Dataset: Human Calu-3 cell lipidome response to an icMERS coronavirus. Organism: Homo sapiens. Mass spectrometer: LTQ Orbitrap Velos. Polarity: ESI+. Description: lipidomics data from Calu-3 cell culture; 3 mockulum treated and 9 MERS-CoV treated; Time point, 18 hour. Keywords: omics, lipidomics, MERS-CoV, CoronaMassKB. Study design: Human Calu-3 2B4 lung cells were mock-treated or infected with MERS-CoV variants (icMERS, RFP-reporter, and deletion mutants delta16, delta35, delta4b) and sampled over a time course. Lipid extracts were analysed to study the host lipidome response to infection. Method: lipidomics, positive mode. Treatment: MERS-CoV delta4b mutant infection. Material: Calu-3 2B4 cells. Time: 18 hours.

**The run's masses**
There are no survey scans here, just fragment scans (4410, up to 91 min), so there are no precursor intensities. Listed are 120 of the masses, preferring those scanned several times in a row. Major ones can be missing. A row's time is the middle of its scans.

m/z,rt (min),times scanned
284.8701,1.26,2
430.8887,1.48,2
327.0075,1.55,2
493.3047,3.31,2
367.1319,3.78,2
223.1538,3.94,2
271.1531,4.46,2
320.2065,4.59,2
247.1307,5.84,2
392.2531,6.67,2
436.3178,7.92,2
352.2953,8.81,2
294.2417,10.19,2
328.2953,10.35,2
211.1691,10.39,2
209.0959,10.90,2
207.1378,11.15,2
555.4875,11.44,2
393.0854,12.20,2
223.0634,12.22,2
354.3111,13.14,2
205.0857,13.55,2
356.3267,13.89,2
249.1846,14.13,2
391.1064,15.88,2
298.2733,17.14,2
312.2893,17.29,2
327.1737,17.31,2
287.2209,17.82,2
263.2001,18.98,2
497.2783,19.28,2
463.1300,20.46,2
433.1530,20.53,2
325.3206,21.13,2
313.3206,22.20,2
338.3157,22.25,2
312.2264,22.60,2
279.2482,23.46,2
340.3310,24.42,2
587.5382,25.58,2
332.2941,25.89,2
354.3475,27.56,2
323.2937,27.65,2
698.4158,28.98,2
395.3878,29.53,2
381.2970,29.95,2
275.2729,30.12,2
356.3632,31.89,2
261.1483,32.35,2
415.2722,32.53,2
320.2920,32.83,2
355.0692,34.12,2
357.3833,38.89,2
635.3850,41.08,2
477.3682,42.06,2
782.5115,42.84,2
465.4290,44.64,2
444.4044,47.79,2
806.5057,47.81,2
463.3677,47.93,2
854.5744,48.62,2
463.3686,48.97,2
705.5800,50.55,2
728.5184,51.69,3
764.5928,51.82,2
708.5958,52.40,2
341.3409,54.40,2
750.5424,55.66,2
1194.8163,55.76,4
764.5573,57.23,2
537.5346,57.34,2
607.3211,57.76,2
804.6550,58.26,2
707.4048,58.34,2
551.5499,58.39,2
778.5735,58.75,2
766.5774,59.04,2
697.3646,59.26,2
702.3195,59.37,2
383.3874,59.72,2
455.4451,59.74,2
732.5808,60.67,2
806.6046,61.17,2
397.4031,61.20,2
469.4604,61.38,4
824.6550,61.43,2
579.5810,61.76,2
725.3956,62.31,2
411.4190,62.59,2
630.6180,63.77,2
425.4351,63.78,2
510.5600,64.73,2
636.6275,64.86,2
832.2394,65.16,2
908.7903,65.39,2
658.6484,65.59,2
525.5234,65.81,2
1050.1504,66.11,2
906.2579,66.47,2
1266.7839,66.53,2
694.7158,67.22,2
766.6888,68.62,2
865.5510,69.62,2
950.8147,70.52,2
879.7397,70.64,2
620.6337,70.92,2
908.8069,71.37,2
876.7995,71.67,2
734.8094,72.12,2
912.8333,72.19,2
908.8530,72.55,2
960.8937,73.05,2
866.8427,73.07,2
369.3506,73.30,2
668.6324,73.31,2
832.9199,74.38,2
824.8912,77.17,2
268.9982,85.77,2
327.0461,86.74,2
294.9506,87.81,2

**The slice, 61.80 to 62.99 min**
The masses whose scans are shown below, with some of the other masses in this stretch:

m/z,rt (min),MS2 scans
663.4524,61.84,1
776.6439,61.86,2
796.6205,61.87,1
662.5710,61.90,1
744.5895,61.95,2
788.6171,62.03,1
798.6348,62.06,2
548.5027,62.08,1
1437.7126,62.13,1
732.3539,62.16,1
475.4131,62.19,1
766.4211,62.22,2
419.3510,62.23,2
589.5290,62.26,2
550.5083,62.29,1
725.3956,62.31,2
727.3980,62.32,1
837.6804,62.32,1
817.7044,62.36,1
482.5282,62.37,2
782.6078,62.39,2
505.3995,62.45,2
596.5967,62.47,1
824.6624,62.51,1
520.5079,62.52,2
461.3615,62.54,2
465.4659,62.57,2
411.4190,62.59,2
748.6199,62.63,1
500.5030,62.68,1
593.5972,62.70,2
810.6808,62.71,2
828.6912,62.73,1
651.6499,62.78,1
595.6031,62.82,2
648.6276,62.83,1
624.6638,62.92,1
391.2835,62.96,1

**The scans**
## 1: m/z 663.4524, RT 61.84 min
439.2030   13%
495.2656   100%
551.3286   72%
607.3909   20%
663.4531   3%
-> [M+H]+ of C42H63O4P; probably Tris(2,4-di-tert-butylphenyl)phosphate, CC(C)(C)c1ccc(OP(=O)(Oc2ccc(C(C)(C)C)cc2C(C)(C)C)Oc2ccc(C(C)(C)C)cc2C(C)(C)C)c(C(C)(C)C)c1 or a near isomer.
Ranked candidates for C42H63O4P [M+H]+: Tris(2,4-di-tert-butylphenyl)phosphate, CC(C)(C)c1ccc(OP(=O)(Oc2ccc(C(C)(C)C)cc2C(C)(C)C)Oc2ccc(C(C)(C)C)cc2C(C)(C)C)c(C(C)(C)C)c1: 40% | tris(3,5-ditert-butylphenyl) phosphate, CC(C)(C)c1cc(OP(=O)(Oc2cc(C(C)(C)C)cc(C(C)(C)C)c2)Oc2cc(C(C)(C)C)cc(C(C)(C)C)c2)cc(C(C)(C)C)c1: 4% | none of these: 56%
Fragment ions: m/z 663.4531 C42H64O4P+ precursor | m/z 607.3909 C38H56O4P+ (loss of C4H8) | m/z 551.3286 C34H48O4P+ | m/z 495.2656 C30H40O4P+ | m/z 439.2030 C26H32O4P+

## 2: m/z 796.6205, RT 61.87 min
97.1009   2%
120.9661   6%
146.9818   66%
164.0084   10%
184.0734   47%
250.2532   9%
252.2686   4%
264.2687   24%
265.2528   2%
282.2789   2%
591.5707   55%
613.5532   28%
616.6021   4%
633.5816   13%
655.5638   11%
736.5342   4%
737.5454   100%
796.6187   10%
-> Tentative composition C44H88NNaO7P+.
Fragment ions: m/z 796.6187 C44H88NNaO7P+ precursor | m/z 737.5454 C41H79NaO7P+ (loss of C3H9N) | m/z 633.5816 C41H77O4+ | m/z 264.2687 C18H34N+ | m/z 252.2686 C17H34N+ | m/z 250.2532 C17H32N+ | m/z 164.0084 C2H8NNaO4P+ | m/z 146.9818 C2H5NaO4P+

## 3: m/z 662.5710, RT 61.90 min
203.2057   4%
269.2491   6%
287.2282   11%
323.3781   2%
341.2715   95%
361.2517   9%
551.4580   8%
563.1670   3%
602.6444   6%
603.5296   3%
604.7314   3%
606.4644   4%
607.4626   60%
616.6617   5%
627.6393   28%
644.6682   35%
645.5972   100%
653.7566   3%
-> Tentative composition C41H76NO5+. Much of the strong signal is not assigned to this ion.

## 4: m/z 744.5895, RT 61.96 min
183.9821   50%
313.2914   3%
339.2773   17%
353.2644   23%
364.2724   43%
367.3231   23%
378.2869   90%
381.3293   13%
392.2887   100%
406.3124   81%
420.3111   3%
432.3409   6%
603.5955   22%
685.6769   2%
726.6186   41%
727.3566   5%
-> Tentative composition C42H83NO7P+. A better scan would help confirm this.

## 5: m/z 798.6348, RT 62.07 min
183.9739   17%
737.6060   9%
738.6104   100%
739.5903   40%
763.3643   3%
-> Tentative composition C46H89NO7P+. A better scan would help confirm this.

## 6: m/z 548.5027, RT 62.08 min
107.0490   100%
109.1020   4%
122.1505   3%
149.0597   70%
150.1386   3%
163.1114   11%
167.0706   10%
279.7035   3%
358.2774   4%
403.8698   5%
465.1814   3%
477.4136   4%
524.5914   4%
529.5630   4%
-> [M+NH4]+ of C35H62O3; probably Irganox 1076, CCCCCCCCCCCCCCCCCCOC(=O)CCc1cc(C(C)(C)C)c(O)c(C(C)(C)C)c1 or a near isomer.
Fragment ions: m/z 167.0706 C9H11O3+ | m/z 163.1114 C11H15O+ | m/z 149.0597 C9H9O2+ | m/z 107.0490 C7H7O+

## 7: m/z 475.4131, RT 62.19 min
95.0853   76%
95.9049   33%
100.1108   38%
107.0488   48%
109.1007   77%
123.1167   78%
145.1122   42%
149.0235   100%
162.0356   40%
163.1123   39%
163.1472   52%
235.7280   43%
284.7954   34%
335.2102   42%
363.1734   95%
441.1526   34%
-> Tentative composition C31H55O3+.

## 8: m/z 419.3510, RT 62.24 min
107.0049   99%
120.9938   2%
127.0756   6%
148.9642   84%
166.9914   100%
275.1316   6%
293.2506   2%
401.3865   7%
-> The ion is C27H47O3+. A better scan would help confirm this. Much of the strong signal is not assigned to this ion.

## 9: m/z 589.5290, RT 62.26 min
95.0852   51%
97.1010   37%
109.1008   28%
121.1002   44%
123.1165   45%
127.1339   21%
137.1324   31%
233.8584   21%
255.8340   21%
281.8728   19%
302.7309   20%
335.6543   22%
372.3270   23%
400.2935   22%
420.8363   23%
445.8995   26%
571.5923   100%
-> Low-mass fragments fit 137.1324 C10H17+, 123.1165 C9H15+, 109.1008 C8H13+, 97.1010 C7H13+, 95.0852 C7H11+.

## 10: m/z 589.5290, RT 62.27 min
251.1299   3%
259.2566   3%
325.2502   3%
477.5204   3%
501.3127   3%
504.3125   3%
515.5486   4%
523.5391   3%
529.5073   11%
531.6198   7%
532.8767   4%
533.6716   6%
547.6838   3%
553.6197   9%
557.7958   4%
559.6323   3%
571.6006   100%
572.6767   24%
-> Likely inorganic or metal-containing ion.

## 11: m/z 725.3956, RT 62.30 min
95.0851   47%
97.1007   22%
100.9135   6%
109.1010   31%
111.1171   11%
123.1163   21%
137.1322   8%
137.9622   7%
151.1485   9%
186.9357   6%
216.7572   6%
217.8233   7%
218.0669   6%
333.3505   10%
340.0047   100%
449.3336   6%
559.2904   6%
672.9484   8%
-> Low-mass fragments fit 151.1485 C11H19+, 137.1322 C10H17+, 123.1163 C9H15+, 111.1171 C8H15+, 109.1010 C8H13+, 97.1007 C7H13+, 95.0851 C7H11+.

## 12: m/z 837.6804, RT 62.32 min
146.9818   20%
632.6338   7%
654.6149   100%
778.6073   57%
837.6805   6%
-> Likely the lipid SM 42:1;O2 (C47H95N2O6P, [M+Na]+).
Fragment ions: m/z 837.6805 C47H95N2NaO6P+ precursor | m/z 778.6073 C44H86NNaO6P+ (loss of C3H9N) | m/z 654.6149 C42H81NNaO2+ | m/z 146.9818 C2H5NaO4P+

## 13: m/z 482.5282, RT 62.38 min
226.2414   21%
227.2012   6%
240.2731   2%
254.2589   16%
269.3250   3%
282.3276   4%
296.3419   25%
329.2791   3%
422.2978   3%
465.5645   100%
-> The ion is C32H68NO+. A better scan would help confirm this. Much of the strong signal is not assigned to this ion.

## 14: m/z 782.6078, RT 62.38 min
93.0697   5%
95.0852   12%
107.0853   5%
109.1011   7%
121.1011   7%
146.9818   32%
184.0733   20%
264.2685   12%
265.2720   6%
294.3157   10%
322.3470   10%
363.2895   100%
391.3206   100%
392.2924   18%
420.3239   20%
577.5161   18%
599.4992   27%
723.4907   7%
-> Tentative composition C45H85NO7P+.
Fragment ions: m/z 420.3239 C22H47NO4P+ | m/z 392.2924 C20H43NO4P+ | m/z 391.3206 C25H43O3+ | m/z 363.2895 C23H39O3+ | m/z 322.3470 C22H44N+ | m/z 294.3157 C20H40N+ | m/z 264.2685 C18H34N+ | m/z 184.0733 C5H15NO4P+ | m/z 121.1011 C9H13+ | m/z 109.1011 C8H13+ | m/z 107.0853 C8H11+ | m/z 95.0852 C7H11+ | m/z 93.0697 C7H9+

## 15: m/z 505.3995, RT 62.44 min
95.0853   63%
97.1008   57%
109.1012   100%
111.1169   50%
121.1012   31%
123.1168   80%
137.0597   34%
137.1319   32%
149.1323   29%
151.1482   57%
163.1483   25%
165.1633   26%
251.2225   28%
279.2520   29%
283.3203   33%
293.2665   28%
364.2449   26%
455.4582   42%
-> Tentative composition C30H53N2O4+. A better scan would help confirm this.
Fragment ions: m/z 165.1633 C12H21+ | m/z 163.1483 C12H19+ | m/z 151.1482 C11H19+ | m/z 149.1323 C11H17+ | m/z 137.1319 C10H17+ | m/z 137.0597 C8H9O2+ | m/z 123.1168 C9H15+ | m/z 121.1012 C9H13+ | m/z 111.1169 C8H15+ | m/z 109.1012 C8H13+ | m/z 97.1008 C7H13+ | m/z 95.0853 C7H11+

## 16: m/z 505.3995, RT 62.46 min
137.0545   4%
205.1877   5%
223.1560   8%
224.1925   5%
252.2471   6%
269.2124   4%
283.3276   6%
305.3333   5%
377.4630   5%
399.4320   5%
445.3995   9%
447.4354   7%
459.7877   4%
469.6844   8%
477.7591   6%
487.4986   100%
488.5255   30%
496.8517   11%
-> Tentative composition C30H53N2O4+. A better scan would help confirm this.

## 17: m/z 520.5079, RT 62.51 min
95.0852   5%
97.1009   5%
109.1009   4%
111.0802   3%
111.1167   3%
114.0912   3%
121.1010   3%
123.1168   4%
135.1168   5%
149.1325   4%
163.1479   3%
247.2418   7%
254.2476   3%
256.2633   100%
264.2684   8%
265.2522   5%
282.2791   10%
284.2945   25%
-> [M+H]+ of C34H65NO2; a weak lead is N-hexadecanoyloctadec-9-enamide, CCCCCCCCC=CCCCCCCCC(=O)NC(=O)CCCCCCCCCCCCCCC or something close to it.
Fragment ions: m/z 284.2945 C18H38NO+ | m/z 282.2791 C18H36NO+ | m/z 265.2522 C18H33O+ | m/z 264.2684 C18H34N+ | m/z 256.2633 C16H34NO+ | m/z 247.2418 C18H31+ | m/z 135.1168 C10H15+ | m/z 109.1009 C8H13+ | m/z 97.1009 C7H13+ | m/z 95.0852 C7H11+

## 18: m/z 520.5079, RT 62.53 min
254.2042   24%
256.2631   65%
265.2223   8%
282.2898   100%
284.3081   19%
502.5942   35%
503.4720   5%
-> Tentative composition C34H66NO2+.

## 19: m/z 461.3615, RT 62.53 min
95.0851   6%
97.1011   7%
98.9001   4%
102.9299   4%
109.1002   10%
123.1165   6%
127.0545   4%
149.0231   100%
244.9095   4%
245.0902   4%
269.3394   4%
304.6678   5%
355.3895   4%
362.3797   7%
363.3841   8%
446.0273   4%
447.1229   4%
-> Tentative composition C29H49O4+.
Ranked candidates for C29H48O4 [M+H]+: 1-O-decyl 2-O-undecyl benzene-1,2-dicarboxylate, CCCCCCCCCCCOC(=O)c1ccccc1C(=O)OCCCCCCCCCC: 13% | 1-O-decyl 2-O-(9-methyldecyl) benzene-1,2-dicarboxylate, CCCCCCCCCCOC(=O)c1ccccc1C(=O)OCCCCCCCCC(C)C: 5% | 1-O-hexadecyl 2-O-(3-methylbutyl) benzene-1,2-dicarboxylate, CCCCCCCCCCCCCCCCOC(=O)c1ccccc1C(=O)OCCC(C)C: 3% | 2-O-(8-methylnonyl) 1-O-undecyl benzene-1,2-dicarboxylate, CCCCCCCCCCCOC(=O)c1ccccc1C(=O)OCCCCCCCC(C)C: 3% | none of these: 76%
Fragment ions: m/z 149.0231 C8H5O3+ | m/z 123.1165 C9H15+ | m/z 109.1002 C8H13+ | m/z 97.1011 C7H13+ | m/z 95.0851 C7H11+

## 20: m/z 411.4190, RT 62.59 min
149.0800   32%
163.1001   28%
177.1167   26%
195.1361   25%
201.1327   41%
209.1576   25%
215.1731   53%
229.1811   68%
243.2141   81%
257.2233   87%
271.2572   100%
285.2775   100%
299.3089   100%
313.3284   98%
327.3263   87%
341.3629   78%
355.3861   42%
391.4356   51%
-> Tentative composition C27H55O2+. Much of the strong signal is not assigned to this ion.

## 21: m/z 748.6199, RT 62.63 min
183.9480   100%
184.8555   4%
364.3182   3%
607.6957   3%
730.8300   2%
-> Tentative composition C42H87NO7P+. Much of the strong signal is not assigned to this ion.

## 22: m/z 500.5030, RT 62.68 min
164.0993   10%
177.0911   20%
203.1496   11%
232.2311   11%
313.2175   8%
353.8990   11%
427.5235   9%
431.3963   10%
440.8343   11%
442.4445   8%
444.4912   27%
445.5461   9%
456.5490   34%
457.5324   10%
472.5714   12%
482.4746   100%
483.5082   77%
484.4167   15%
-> Tentative composition C31H66NO3+. A better scan would help confirm this. Much of the strong signal is not assigned to this ion.

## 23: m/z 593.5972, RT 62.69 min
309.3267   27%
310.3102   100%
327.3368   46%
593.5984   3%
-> [M+H]+ of C38H76N2O2; probably CCCCCCCCCCCCCCCCCC(=O)NCCNC(=O)CCCCCCCCCCCCCCCCC or a near isomer. Class: Fatty Acyls.
Fragment ions: m/z 593.5984 C38H77N2O2+ precursor | m/z 327.3368 C20H43N2O+ | m/z 310.3102 C20H40NO+ | m/z 309.3267 C20H41N2+

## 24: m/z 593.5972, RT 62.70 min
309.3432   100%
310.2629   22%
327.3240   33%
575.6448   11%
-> Tentative composition C38H77N2O2+. A better scan would help confirm this. Much of the strong signal is not assigned to this ion.

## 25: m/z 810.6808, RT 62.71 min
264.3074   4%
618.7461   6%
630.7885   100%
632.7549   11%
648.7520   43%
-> The ion is C48H92NO8+. A better scan would help confirm this. Much of the strong signal is not assigned to this ion.

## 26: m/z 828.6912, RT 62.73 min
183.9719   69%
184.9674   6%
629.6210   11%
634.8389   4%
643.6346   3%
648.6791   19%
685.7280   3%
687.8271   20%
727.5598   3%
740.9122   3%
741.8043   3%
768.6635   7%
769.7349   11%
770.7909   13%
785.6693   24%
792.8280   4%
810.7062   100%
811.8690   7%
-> Tentative composition C48H94NO9+. A better scan would help confirm this.

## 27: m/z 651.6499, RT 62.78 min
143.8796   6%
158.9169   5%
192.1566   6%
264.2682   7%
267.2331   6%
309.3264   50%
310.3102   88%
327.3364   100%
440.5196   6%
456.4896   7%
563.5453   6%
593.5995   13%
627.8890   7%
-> Likely inorganic or metal-containing ion. A better scan would help confirm this.

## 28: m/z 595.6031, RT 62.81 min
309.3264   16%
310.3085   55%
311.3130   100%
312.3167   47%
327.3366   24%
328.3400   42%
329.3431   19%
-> Tentative composition C38H77N2O2+. What was isolated is the M+2 isotope of that ion.

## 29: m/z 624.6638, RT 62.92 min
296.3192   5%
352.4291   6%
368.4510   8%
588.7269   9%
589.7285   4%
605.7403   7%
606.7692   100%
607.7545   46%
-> Likely inorganic or metal-containing ion.

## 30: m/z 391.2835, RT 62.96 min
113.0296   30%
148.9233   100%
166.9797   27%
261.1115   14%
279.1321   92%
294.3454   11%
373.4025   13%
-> Tentative composition C24H39O4+. A better scan would help confirm this. Much of the strong signal is not assigned to this ion.

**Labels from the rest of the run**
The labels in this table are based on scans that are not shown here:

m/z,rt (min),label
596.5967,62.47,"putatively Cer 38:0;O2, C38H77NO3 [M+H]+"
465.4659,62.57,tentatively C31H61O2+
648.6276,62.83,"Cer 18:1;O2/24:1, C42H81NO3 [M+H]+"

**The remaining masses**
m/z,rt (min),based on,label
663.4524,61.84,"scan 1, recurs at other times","likely Tris(2,4-di-tert-butylphenyl)phosphate or an isomer, C42H63O4P [M+H]+, usually a lab contaminant (perhaps background, or a peak's tail)"
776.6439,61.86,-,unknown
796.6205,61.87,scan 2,tentatively C44H88NNaO7P+
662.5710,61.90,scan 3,tentatively C41H76NO5+ (the spectrum may be mixed)
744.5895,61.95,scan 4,tentatively C42H83NO7P+
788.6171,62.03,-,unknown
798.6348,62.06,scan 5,tentatively C46H89NO7P+
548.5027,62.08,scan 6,"likely Irganox 1076 or an isomer, C35H62O3 [M+NH4]+, usually a lab contaminant"
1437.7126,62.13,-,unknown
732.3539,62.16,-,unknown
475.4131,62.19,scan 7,tentatively C31H55O3+
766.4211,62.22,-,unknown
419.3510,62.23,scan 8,probably C27H47O3+ (the spectrum may be mixed)
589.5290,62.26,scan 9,unknown
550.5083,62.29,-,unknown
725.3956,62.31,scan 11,unknown
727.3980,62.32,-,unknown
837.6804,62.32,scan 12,"likely SM 42:1;O2, C47H95N2O6P [M+Na]+"
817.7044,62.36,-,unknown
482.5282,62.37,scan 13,probably C32H68NO+ (the spectrum may be mixed)
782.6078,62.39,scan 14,tentatively C45H85NO7P+
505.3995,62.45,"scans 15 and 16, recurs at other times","tentatively C30H53N2O4+ (perhaps background, or a peak's tail)"
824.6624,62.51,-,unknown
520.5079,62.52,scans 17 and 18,"tentatively N-hexadecanoyloctadec-9-enamide or an isomer, C34H65NO2 [M+H]+, usually a lab contaminant"
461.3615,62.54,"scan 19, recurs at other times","tentatively C29H49O4+ (perhaps background, or a peak's tail)"
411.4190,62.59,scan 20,tentatively C27H55O2+ (the spectrum may be mixed)
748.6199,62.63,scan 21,tentatively C42H87NO7P+ (the spectrum may be mixed)
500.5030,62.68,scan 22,tentatively C31H66NO3+ (the spectrum may be mixed)
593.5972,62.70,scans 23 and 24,"likely CCCCCCCCCCCCCCCCCC(=O)NCCNC(=O)CCCCCCCCCCCCCCCCC or an isomer, C38H76N2O2 [M+H]+, usually a lab contaminant"
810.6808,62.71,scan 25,probably C48H92NO8+ (the spectrum may be mixed)
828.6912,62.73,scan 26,tentatively C48H94NO9+
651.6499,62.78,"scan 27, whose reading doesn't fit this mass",unknown
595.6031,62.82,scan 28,perhaps an isotope peak of C38H77N2O2+
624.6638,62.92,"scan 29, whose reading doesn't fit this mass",unknown
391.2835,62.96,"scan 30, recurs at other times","tentatively C24H39O4+ (the spectrum may be mixed) (perhaps background, or a peak's tail)"